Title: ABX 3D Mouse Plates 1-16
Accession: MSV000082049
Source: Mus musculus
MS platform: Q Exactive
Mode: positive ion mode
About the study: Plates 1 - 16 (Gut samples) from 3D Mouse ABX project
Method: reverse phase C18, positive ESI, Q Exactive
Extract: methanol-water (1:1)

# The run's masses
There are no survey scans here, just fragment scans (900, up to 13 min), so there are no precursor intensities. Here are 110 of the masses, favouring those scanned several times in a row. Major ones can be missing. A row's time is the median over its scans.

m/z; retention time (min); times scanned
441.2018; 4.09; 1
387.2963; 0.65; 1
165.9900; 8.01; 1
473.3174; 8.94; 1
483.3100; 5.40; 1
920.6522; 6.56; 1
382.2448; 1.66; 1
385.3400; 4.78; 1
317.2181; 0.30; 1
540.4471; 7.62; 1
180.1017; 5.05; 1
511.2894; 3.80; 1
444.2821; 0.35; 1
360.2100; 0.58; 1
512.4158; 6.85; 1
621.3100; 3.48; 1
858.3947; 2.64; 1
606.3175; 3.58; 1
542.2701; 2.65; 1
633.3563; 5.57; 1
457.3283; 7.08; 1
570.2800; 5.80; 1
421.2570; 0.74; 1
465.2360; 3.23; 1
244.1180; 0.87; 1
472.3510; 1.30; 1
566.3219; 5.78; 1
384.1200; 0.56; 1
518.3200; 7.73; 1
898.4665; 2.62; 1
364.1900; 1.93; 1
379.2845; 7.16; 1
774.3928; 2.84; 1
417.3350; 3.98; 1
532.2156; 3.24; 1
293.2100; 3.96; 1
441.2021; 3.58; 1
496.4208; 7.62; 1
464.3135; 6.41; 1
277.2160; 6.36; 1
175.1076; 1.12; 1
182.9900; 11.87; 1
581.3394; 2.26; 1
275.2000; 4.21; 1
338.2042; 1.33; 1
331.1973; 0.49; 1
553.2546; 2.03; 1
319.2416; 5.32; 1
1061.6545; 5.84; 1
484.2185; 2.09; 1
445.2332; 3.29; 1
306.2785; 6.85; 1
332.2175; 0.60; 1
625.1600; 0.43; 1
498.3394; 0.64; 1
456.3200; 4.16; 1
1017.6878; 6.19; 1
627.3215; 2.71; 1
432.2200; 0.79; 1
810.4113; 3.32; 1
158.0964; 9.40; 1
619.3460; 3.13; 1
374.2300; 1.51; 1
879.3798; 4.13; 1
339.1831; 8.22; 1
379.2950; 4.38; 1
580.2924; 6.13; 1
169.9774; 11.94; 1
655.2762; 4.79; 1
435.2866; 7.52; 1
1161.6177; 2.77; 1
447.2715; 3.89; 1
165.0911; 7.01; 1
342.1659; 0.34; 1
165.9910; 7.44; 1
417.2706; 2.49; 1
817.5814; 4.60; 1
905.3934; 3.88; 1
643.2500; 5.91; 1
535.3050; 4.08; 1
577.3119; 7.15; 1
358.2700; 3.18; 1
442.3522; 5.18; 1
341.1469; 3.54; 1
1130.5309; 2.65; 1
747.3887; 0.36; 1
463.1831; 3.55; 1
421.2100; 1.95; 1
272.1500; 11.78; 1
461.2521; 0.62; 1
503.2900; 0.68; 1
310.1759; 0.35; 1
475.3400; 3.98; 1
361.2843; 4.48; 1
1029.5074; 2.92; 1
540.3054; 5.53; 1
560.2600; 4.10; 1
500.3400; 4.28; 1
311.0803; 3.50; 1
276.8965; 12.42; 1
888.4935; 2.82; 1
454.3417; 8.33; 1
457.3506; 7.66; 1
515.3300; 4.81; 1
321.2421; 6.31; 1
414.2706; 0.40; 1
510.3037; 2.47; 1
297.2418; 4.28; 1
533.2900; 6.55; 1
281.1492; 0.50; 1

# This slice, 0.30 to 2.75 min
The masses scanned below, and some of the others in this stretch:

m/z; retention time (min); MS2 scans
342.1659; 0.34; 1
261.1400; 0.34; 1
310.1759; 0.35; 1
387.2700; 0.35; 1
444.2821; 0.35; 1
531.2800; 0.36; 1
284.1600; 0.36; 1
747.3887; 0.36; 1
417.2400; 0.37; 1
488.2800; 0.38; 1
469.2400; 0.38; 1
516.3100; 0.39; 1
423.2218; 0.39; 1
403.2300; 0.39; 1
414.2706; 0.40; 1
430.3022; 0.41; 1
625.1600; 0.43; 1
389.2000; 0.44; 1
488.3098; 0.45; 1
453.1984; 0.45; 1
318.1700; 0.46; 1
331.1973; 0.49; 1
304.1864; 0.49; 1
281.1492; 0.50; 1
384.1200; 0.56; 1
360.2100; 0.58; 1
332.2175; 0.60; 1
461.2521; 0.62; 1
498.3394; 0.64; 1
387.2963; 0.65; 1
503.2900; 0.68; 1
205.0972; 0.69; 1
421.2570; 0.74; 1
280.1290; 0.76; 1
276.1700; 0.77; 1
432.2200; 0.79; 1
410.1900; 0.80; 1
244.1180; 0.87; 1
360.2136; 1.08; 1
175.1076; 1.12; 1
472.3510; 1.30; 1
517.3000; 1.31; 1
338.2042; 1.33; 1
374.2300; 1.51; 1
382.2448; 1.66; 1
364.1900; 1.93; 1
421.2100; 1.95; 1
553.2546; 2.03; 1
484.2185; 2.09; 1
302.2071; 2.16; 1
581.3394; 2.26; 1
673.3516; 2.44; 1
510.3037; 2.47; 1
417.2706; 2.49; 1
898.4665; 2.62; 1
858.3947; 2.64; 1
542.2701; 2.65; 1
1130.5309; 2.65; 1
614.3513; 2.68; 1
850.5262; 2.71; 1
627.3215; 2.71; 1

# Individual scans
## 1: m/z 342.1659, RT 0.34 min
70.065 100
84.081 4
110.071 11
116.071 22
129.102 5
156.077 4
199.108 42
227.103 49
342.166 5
[M+H]+ of C15H23N3O6; probably Pro-Glu-Pro, O=C(O)CCC(NC(=O)C1CCCN1)C(=O)N1CCCC1C(=O)O or a near isomer. Estimated probability 0.73.
Assigned peaks: 342.166 C15H24N3O6+ precursor | 227.103 C10H15N2O4+ | 199.108 C9H15N2O3+ | 156.077 C6H10N3O2+ | 129.102 C6H13N2O+ | 116.071 C5H10NO2+ | 110.071 C5H8N3+ | 84.081 C5H10N+ | 70.065 C4H8N+

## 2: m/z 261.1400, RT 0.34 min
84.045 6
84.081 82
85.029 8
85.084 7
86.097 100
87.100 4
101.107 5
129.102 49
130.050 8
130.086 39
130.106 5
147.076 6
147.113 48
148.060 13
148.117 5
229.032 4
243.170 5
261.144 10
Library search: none. No formula scored well. By mass alone: 86.097 C5H12N+, 84.081 C5H10N+, 84.045 C4H6NO+. Commonly read as 86.097 (leucine or isoleucine immonium), 84.081 (lysine or pipecolate immonium), though other structures fit.

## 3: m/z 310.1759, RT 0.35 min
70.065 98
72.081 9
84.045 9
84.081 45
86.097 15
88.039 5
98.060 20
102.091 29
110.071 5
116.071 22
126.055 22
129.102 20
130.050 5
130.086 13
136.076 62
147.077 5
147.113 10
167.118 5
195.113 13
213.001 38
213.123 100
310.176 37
[M+H]+ of C15H23N3O4; probably Pro-Pro-Pro, O=C(O)C1CCCN1C(=O)C1CCCN1C(=O)C1CCCN1 or a near isomer. Estimated probability 0.71. Class: Polypeptides.
Assigned peaks: 310.176 C15H24N3O4+ precursor | 213.123 C10H17N2O3+ loss of C5H7NO | 195.113 C10H15N2O2+ | 167.118 C9H15N2O+ | 147.113 C6H15N2O2+ | 147.077 C5H11N2O3+ | 136.076 C8H10NO+ | 130.086 C6H12NO2+ | 130.050 C5H8NO3+ | 129.102 C6H13N2O+ | 126.055 C6H8NO2+ | 116.071 C5H10NO2+ | 110.071 C5H8N3+ | 102.091 C5H12NO+ | 98.060 C5H8NO+ | 88.039 C3H6NO2+ | 86.097 C5H12N+ | 84.081 C5H10N+ | 84.045 C4H6NO+ | 72.081 C4H10N+ | 70.065 C4H8N+

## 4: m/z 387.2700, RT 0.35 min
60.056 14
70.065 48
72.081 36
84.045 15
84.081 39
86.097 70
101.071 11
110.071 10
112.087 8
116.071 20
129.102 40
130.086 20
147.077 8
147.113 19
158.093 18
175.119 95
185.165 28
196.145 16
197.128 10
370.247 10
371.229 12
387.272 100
Tentatively isoleucylvalylarginine, CCC(C)C(N)C(=O)NC(C(=O)NC(CCCN=C(N)N)C(=O)O)C(C)C or a related isomer (C17H34N6O4, [M+H]+). Estimated probability 0.52.
Assigned peaks: 387.272 C17H35N6O4+ precursor | 370.247 C17H32N5O4+ loss of NH3 | 197.128 C10H17N2O2+ | 196.145 C10H18N3O+ | 185.165 C10H21N2O+ | 175.119 C6H15N4O2+ | 158.093 C6H12N3O2+ | 147.113 C6H15N2O2+ | 147.077 C5H11N2O3+ | 130.086 C6H12NO2+ | 129.102 C6H13N2O+ | 116.071 C5H10NO2+ | 112.087 C5H10N3+ | 110.071 C5H8N3+ | 101.071 C4H9N2O+ | 86.097 C5H12N+ | 84.081 C5H10N+ | 84.045 C4H6NO+ | 72.081 C4H10N+ | 70.065 C4H8N+
Structure candidates for C17H34N6O4 [M+H]+, most likely first: isoleucylvalylarginine, CCC(C)C(N)C(=O)NC(C(=O)NC(CCCN=C(N)N)C(=O)O)C(C)C: 19% | leucylvalylarginine, CC(C)CC(N)C(=O)NC(C(=O)NC(CCCNC(=N)N)C(=O)O)C(C)C: 8% | valylleucylarginine, CC(C)CC(NC(=O)C(N)C(C)C)C(=O)NC(CCCN=C(N)N)C(=O)O: 5% | VIR, CCC(C)C(NC(=O)C(N)C(C)C)C(=O)NC(CCCN=C(N)N)C(=O)O: 5% | none of these: 63%

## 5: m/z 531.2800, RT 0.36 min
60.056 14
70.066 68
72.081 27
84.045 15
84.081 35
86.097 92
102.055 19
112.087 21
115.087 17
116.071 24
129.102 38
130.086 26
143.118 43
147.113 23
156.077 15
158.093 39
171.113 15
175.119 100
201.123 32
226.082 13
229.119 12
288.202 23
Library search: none. No formula scored well. By mass alone: 171.113 C8H15N2O2+, 158.093 C6H12N3O2+, 156.077 C6H10N3O2+, 147.113 C6H15N2O2+, 143.118 C7H15N2O+, 130.086 C6H12NO2+, 129.102 C6H13N2O+, 116.071 C5H10NO2+, 115.087 C5H11N2O+, 112.087 C5H10N3+, 102.055 C4H8NO2+, 86.097 C5H12N+, 84.081 C5H10N+, 84.045 C4H6NO+, 72.081 C4H10N+, 70.066 C4H8N+. Commonly read as 86.097 (leucine or isoleucine immonium), 84.081 (lysine or pipecolate immonium), 84.045 (glutamate or glutamine fragment), though other structures fit.

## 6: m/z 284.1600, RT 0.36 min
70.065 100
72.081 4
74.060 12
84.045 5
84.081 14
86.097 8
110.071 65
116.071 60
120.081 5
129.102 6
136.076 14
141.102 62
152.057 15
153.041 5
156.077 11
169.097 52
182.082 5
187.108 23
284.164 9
Tentatively Pro-Ala-Pro, CC(NC(=O)C1CCCN1)C(=O)N1CCCC1C(=O)O or a related isomer (C13H21N3O4, [M+H]+). Estimated probability 0.66. Class: Polypeptides.
Assigned peaks: 284.164 C13H22N3O4+ precursor | 187.108 C8H15N2O3+ loss of C5H7NO | 182.082 C9H12NO3+ | 169.097 C8H13N2O2+ | 156.077 C6H10N3O2+ | 141.102 C7H13N2O+ | 136.076 C8H10NO+ | 129.102 C6H13N2O+ | 120.081 C8H10N+ | 116.071 C5H10NO2+ | 110.071 C5H8N3+ | 86.097 C5H12N+ | 84.081 C5H10N+ | 84.045 C4H6NO+ | 74.060 C3H8NO+ | 72.081 C4H10N+ | 70.065 C4H8N+

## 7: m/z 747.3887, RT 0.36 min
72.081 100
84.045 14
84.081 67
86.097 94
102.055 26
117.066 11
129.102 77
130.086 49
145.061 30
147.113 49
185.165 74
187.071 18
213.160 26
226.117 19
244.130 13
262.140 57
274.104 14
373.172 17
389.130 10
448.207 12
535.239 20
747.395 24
Tentatively CC(C)CC(NC(=O)C(N)C(C)C)C(=O)NC(CO)C(=O)NCC(=O)NC(CCC(=O)O)C(=O)NC(CC(=O)O)C(=O)NC(CCCCN)C(=O)O or a related isomer (C31H54N8O13, [M+H]+). Estimated probability 0.52.
Assigned peaks: 747.395 C31H55N8O13+ precursor | 535.239 C24H39O13+ | 262.140 C10H20N3O5+ | 226.117 C8H14N6O2+• | 213.160 C11H21N2O2+ | 187.071 C7H11N2O4+ | 185.165 C10H21N2O+ | 147.113 C6H15N2O2+ | 145.061 C5H9N2O3+ | 130.086 C6H12NO2+ | 129.102 C6H13N2O+ | 117.066 C4H9N2O2+ | 102.055 C4H8NO2+ | 86.097 C5H12N+ | 84.081 C5H10N+ | 84.045 C4H6NO+ | 72.081 C4H10N+
Structure candidates for C31H54N8O13 [M+H]+, most likely first: CC(C)CC(NC(=O)C(N)C(C)C)C(=O)NC(CO)C(=O)NCC(=O)NC(CCC(=O)O)C(=O)NC(CC(=O)O)C(=O)NC(CCCCN)C(=O)O: 33% | none of these: 67%

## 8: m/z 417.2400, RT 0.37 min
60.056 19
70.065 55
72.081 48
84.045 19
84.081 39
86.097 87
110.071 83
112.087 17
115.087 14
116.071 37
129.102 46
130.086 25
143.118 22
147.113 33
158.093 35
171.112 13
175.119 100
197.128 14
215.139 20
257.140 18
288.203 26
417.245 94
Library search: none. No formula scored well. By mass alone: 158.093 C6H12N3O2+, 147.113 C6H15N2O2+, 143.118 C7H15N2O+, 129.102 C6H13N2O+, 116.071 C5H10NO2+, 115.087 C5H11N2O+, 112.087 C5H10N3+, 110.071 C5H8N3+, 86.097 C5H12N+, 84.081 C5H10N+, 84.045 C4H6NO+, 72.081 C4H10N+, 70.065 C4H8N+. Commonly read as 110.071 (histidine immonium), 86.097 (leucine or isoleucine immonium), 84.081 (lysine or pipecolate immonium), though other structures fit.

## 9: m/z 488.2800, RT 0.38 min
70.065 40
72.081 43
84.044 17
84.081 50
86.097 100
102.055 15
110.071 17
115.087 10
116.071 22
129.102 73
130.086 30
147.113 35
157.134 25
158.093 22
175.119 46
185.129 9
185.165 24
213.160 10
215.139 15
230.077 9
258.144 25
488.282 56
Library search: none. No formula scored well. By mass alone: 158.093 C6H12N3O2+, 157.134 C8H17N2O+, 147.113 C6H15N2O2+, 130.086 C6H12NO2+, 129.102 C6H13N2O+, 116.071 C5H10NO2+, 115.087 C5H11N2O+, 110.071 C5H8N3+, 102.055 C4H8NO2+, 86.097 C5H12N+, 84.081 C5H10N+, 84.044 C4H6NO+, 72.081 C4H10N+, 70.065 C4H8N+. Commonly read as 110.071 (histidine immonium), 86.097 (leucine or isoleucine immonium), 84.081 (lysine or pipecolate immonium), though other structures fit.

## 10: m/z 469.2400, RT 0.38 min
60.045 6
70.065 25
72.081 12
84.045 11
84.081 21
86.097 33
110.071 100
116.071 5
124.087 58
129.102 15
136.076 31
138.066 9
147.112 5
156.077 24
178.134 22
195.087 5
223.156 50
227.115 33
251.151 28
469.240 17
Ion C20H33N6O7+, likely [M+H]+ of C20H32N6O7; structure open. Estimated probability 0.79.
Assigned peaks: 469.240 C20H33N6O7+ precursor | 251.151 C12H19N4O2+ | 227.115 C9H15N4O3+ | 223.156 C11H19N4O+ | 178.134 C10H16N3+ | 156.077 C6H10N3O2+ | 147.112 C6H15N2O2+ | 138.066 C6H8N3O+ | 136.076 C8H10NO+ | 129.102 C6H13N2O+ | 124.087 C6H10N3+ | 116.071 C5H10NO2+ | 110.071 C5H8N3+ | 86.097 C5H12N+ | 84.081 C5H10N+ | 84.045 C4H6NO+ | 72.081 C4H10N+ | 70.065 C4H8N+ | 60.045 C2H6NO+

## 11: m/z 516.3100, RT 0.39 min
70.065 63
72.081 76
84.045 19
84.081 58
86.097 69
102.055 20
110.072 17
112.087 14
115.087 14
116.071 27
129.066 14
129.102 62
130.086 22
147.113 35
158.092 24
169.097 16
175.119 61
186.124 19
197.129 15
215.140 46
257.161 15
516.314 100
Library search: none. No formula scored well. By mass alone: 169.097 C8H13N2O2+, 158.092 C6H12N3O2+, 147.113 C6H15N2O2+, 130.086 C6H12NO2+, 129.102 C6H13N2O+, 129.066 C5H9N2O2+, 116.071 C5H10NO2+, 115.087 C5H11N2O+, 112.087 C5H10N3+, 110.072 C5H8N3+, 102.055 C4H8NO2+, 86.097 C5H12N+, 84.081 C5H10N+, 84.045 C4H6NO+, 72.081 C4H10N+, 70.065 C4H8N+. Commonly read as 110.072 (histidine immonium), 86.097 (leucine or isoleucine immonium), 84.081 (lysine or pipecolate immonium), though other structures fit.

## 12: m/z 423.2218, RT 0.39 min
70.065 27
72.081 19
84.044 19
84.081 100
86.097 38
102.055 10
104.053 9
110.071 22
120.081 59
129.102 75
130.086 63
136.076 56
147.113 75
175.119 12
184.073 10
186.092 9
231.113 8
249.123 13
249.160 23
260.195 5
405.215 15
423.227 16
Tentative composition C20H31N4O6+. This scan alone may not settle the call. Estimated probability 0.66.
Assigned peaks: 423.227 C20H31N4O6+ precursor | 405.215 C20H29N4O5+ loss of H2O | 249.160 C14H21N2O2+ | 249.123 C13H17N2O3+ | 231.113 C13H15N2O2+ | 186.092 C12H12NO+ | 175.119 C6H15N4O2+ | 147.113 C6H15N2O2+ | 136.076 C8H10NO+ | 130.086 C6H12NO2+ | 129.102 C6H13N2O+ | 120.081 C8H10N+ | 110.071 C5H8N3+ | 102.055 C4H8NO2+ | 86.097 C5H12N+ | 84.081 C5H10N+ | 84.044 C4H6NO+ | 72.081 C4H10N+ | 70.065 C4H8N+
Structure candidates for C20H30N4O6 [M+H]+, most likely first: glutamylphenylalanyllysine, NCCCCC(NC(=O)C(Cc1ccccc1)NC(=O)C(N)CCC(=O)O)C(=O)O: 43% | none of these: 57%

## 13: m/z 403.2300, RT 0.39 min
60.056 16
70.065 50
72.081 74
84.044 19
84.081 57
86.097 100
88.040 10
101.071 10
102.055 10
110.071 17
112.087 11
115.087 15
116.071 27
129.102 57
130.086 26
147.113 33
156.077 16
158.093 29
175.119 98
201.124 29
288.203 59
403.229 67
Ion C16H31N6O6+, likely [M+H]+ of C16H30N6O6; structure open. Estimated probability 0.99.
Assigned peaks: 403.229 C16H31N6O6+ precursor | 288.203 C12H26N5O3+ | 201.124 C9H17N2O3+ | 175.119 C6H15N4O2+ | 158.093 C6H12N3O2+ | 156.077 C6H10N3O2+ | 147.113 C6H15N2O2+ | 130.086 C6H12NO2+ | 129.102 C6H13N2O+ | 116.071 C5H10NO2+ | 115.087 C5H11N2O+ | 112.087 C5H10N3+ | 110.071 C5H8N3+ | 102.055 C4H8NO2+ | 101.071 C4H9N2O+ | 88.040 C3H6NO2+ | 86.097 C5H12N+ | 84.081 C5H10N+ | 84.044 C4H6NO+ | 72.081 C4H10N+ | 70.065 C4H8N+

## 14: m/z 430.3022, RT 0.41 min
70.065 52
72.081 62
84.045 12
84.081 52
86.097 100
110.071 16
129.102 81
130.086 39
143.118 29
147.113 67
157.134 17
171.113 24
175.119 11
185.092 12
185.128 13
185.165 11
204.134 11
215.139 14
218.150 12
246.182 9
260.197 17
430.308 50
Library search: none. Ranked ion formulas (unconfirmed): C20H40N5O5+, score 0.52. If right, neutral C20H39N5O5, [M+H]+. Under C20H40N5O5+: assigned product ions: 260.197 C12H26N3O3+, 246.182 C11H24N3O3+, 218.150 C9H20N3O3+, 215.139 C10H19N2O3+, 204.134 C8H18N3O3+, 185.165 C10H21N2O+, 185.128 C9H17N2O2+, 185.092 C8H13N2O3+, 175.119 C6H15N4O2+, 171.113 C8H15N2O2+, 157.134 C8H17N2O+, 147.113 C6H15N2O2+, 143.118 C7H15N2O+, 130.086 C6H12NO2+, 129.102 C6H13N2O+, 110.071 C5H8N3+, 86.097 C5H12N+, 84.081 C5H10N+, 84.045 C4H6NO+, 72.081 C4H10N+, 70.065 C4H8N+.

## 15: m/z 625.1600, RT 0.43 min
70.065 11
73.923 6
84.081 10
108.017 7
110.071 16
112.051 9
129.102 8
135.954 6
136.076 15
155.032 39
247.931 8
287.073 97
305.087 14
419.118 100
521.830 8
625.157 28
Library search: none. No formula scored well. By mass alone: 136.076 C8H10NO+, 129.102 C6H13N2O+, 112.051 C4H6N3O+, 110.071 C5H8N3+, 84.081 C5H10N+, 70.065 C4H8N+. Commonly read as 110.071 (histidine immonium), though other structures fit.

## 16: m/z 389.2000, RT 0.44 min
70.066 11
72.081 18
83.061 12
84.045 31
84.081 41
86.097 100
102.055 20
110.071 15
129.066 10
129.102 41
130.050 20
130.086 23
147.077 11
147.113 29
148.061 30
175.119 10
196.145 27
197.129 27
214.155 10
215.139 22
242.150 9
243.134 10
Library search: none. Ranked ion formulas (unconfirmed): C14H30N4NaO7+, score 0.20. By mass alone: 148.061 C5H10NO4+, 147.113 C6H15N2O2+, 147.077 C5H11N2O3+, 130.086 C6H12NO2+, 130.050 C5H8NO3+, 129.102 C6H13N2O+, 129.066 C5H9N2O2+, 110.071 C5H8N3+, 102.055 C4H8NO2+, 86.097 C5H12N+, 84.081 C5H10N+, 84.045 C4H6NO+, 83.061 C4H7N2+, 72.081 C4H10N+, 70.066 C4H8N+. Commonly read as 110.071 (histidine immonium), 86.097 (leucine or isoleucine immonium), 84.081 (lysine or pipecolate immonium), though other structures fit.

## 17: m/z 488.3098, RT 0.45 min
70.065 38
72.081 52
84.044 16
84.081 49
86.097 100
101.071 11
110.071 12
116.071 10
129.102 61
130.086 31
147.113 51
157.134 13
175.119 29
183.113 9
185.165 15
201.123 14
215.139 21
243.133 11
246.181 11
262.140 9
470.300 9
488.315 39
Ion C22H42N5O7+, likely [M+H]+ of C22H41N5O7; structure open. Estimated probability 0.89.
Assigned peaks: 262.140 C10H20N3O5+ | 246.181 C11H24N3O3+ | 243.133 C11H19N2O4+ | 215.139 C10H19N2O3+ | 201.123 C9H17N2O3+ | 185.165 C10H21N2O+ | 183.113 C9H15N2O2+ | 175.119 C6H15N4O2+ | 157.134 C8H17N2O+ | 147.113 C6H15N2O2+ | 130.086 C6H12NO2+ | 129.102 C6H13N2O+ | 116.071 C5H10NO2+ | 110.071 C5H8N3+ | 101.071 C4H9N2O+ | 86.097 C5H12N+ | 84.081 C5H10N+ | 84.044 C4H6NO+ | 72.081 C4H10N+ | 70.065 C4H8N+
Structure candidates for C22H41N5O7 [M+H]+, most likely first: CC(C)CC(NC(=O)C(N)CCC(=O)O)C(=O)NC(C(=O)NC(CCCCN)C(=O)O)C(C)C (in silico): 5% | CCC(C)C(NC(=O)C(N)CCC(=O)O)C(=O)NC(C(=O)NC(CCCCN)C(=O)O)C(C)C (in silico): 3% | CC(C)CC(N)C(=O)NC(CCC(=O)O)C(=O)NC(C(=O)NC(CCCCN)C(=O)O)C(C)C (in silico): 3% | none of these: 89%

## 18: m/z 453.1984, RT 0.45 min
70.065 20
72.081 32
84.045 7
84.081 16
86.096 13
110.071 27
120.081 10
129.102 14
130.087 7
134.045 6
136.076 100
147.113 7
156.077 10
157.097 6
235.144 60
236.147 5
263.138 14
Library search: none. Ranked ion formulas (unconfirmed): C20H29N4O8+, score 0.30. By mass alone: 157.097 C7H13N2O2+, 147.113 C6H15N2O2+, 136.076 C8H10NO+, 130.087 C6H12NO2+, 129.102 C6H13N2O+, 120.081 C8H10N+, 110.071 C5H8N3+, 86.096 C5H12N+, 84.081 C5H10N+, 84.045 C4H6NO+, 72.081 C4H10N+, 70.065 C4H8N+. Commonly read as 136.076 (tyrosine immonium), 110.071 (histidine immonium), 84.081 (lysine or pipecolate immonium), though other structures fit.

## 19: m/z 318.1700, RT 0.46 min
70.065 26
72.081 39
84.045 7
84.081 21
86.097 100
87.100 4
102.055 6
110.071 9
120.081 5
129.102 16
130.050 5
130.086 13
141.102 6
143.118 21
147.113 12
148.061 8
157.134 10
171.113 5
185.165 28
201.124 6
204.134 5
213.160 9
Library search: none. No formula scored well. By mass alone: 157.134 C8H17N2O+, 148.061 C5H10NO4+, 147.113 C6H15N2O2+, 143.118 C7H15N2O+, 141.102 C7H13N2O+, 130.086 C6H12NO2+, 129.102 C6H13N2O+, 120.081 C8H10N+, 110.071 C5H8N3+, 102.055 C4H8NO2+, 86.097 C5H12N+, 84.081 C5H10N+, 84.045 C4H6NO+, 72.081 C4H10N+, 70.065 C4H8N+. Commonly read as 86.097 (leucine or isoleucine immonium), 84.081 (lysine or pipecolate immonium), 70.065 (proline immonium), though other structures fit.

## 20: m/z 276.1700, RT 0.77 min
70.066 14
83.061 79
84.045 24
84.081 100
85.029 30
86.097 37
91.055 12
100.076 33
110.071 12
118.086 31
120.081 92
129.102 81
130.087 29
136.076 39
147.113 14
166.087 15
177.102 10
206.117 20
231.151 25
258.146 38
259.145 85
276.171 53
Tentative composition C15H22N3O2+. This scan alone may not settle the call. Estimated probability 0.66.
Assigned peaks: 276.171 C15H22N3O2+ precursor | 259.145 C15H19N2O2+ loss of NH3 | 206.117 C12H16NO2+ loss of C3H6N2 | 177.102 C10H13N2O+ loss of C5H9NO | 166.087 C9H12NO2+ | 147.113 C6H15N2O2+ | 136.076 C8H10NO+ | 130.087 C6H12NO2+ | 129.102 C6H13N2O+ | 120.081 C8H10N+ | 118.086 C5H12NO2+ | 110.071 C5H8N3+ | 100.076 C5H10NO+ | 91.055 C7H7+ | 86.097 C5H12N+ | 85.029 C4H5O2+ | 84.081 C5H10N+ | 84.045 C4H6NO+ | 83.061 C4H7N2+ | 70.066 C4H8N+

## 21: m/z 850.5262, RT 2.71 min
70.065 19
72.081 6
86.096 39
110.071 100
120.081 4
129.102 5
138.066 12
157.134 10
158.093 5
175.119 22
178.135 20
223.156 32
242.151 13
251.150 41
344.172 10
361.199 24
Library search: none. No formula scored well. By mass alone: 157.134 C8H17N2O+, 138.066 C6H8N3O+, 110.071 C5H8N3+, 86.096 C5H12N+, 72.081 C4H10N+, 70.065 C4H8N+. Commonly read as 110.071 (histidine immonium), 86.096 (leucine or isoleucine immonium), 70.065 (proline immonium), though other structures fit.

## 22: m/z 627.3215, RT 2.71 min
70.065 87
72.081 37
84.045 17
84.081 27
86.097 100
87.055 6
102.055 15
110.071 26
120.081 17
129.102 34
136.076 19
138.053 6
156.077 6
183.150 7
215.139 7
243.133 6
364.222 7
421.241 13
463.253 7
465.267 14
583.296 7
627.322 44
Ion C27H48N4NaO11+, likely [M+Na]+ of C27H48N4O11; structure open. Another ion of the same compound would help confirm this. Estimated probability 0.76.
Assigned peaks: 627.322 C27H48N4NaO11+ precursor | 243.133 C11H19N2O4+ | 215.139 C10H19N2O3+ | 183.150 C10H19N2O+ | 156.077 C6H10N3O2+ | 138.053 C5H9NNaO2+ | 136.076 C8H10NO+ | 129.102 C6H13N2O+ | 120.081 C8H10N+ | 110.071 C5H8N3+ | 102.055 C4H8NO2+ | 87.055 C3H7N2O+ | 86.097 C5H12N+ | 84.081 C5H10N+ | 84.045 C4H6NO+ | 72.081 C4H10N+ | 70.065 C4H8N+

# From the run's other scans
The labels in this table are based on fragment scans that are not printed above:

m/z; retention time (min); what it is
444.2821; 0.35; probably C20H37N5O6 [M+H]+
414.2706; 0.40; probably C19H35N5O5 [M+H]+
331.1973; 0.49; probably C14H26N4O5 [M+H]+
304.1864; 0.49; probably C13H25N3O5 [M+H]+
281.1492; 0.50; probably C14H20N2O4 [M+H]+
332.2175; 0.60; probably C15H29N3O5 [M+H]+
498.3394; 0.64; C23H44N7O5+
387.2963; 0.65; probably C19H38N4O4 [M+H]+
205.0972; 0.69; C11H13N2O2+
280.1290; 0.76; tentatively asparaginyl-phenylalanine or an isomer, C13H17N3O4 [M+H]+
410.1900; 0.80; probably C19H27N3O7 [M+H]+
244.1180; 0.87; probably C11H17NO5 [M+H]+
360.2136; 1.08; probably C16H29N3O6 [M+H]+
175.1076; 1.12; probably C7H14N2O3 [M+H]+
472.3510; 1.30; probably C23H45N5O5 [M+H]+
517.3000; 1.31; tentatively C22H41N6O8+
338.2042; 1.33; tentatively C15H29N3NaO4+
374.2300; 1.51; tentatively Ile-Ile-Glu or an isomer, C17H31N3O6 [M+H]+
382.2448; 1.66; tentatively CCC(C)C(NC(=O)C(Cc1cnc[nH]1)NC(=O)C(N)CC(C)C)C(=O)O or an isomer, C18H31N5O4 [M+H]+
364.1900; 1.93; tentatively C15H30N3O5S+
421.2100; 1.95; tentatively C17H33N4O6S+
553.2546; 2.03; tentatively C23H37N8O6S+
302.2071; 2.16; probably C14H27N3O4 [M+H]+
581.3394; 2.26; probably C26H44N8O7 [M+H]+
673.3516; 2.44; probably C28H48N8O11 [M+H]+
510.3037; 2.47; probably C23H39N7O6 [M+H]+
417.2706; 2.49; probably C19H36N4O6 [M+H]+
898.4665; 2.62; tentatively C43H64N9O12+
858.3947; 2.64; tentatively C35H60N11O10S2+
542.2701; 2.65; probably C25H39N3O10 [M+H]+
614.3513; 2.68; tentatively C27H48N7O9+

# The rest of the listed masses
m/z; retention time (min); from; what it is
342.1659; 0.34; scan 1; likely Pro-Glu-Pro or an isomer, C15H23N3O6 [M+H]+
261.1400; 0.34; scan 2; unknown
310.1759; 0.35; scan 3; likely Pro-Pro-Pro or an isomer, C15H23N3O4 [M+H]+
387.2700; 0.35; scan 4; tentatively isoleucylvalylarginine or an isomer, C17H34N6O4 [M+H]+
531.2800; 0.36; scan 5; unknown
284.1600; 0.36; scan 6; tentatively Pro-Ala-Pro or an isomer, C13H21N3O4 [M+H]+
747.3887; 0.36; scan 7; tentatively CC(C)CC(NC(=O)C(N)C(C)C)C(=O)NC(CO)C(=O)NCC(=O)NC(CCC(=O)O)C(=O)NC(CC(=O)O)C(=O)NC(CCCCN)C(=O)O or an isomer, C31H54N8O13 [M+H]+
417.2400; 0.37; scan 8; unknown
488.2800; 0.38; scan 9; unknown
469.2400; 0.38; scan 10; probably C20H32N6O7 [M+H]+
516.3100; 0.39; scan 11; unknown
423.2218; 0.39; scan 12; tentatively C20H31N4O6+
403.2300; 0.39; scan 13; probably C16H30N6O6 [M+H]+
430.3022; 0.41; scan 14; unknown
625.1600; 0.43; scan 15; unknown
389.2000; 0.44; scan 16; unknown
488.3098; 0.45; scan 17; probably C22H41N5O7 [M+H]+
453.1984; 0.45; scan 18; unknown
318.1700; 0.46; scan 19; unknown
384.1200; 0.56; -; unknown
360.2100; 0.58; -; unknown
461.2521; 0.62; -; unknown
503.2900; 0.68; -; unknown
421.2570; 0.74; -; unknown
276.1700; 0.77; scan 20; tentatively C15H22N3O2+
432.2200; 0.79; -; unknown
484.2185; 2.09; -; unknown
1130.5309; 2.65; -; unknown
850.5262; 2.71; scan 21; unknown
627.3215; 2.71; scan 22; probably C27H48N4O11 [M+Na]+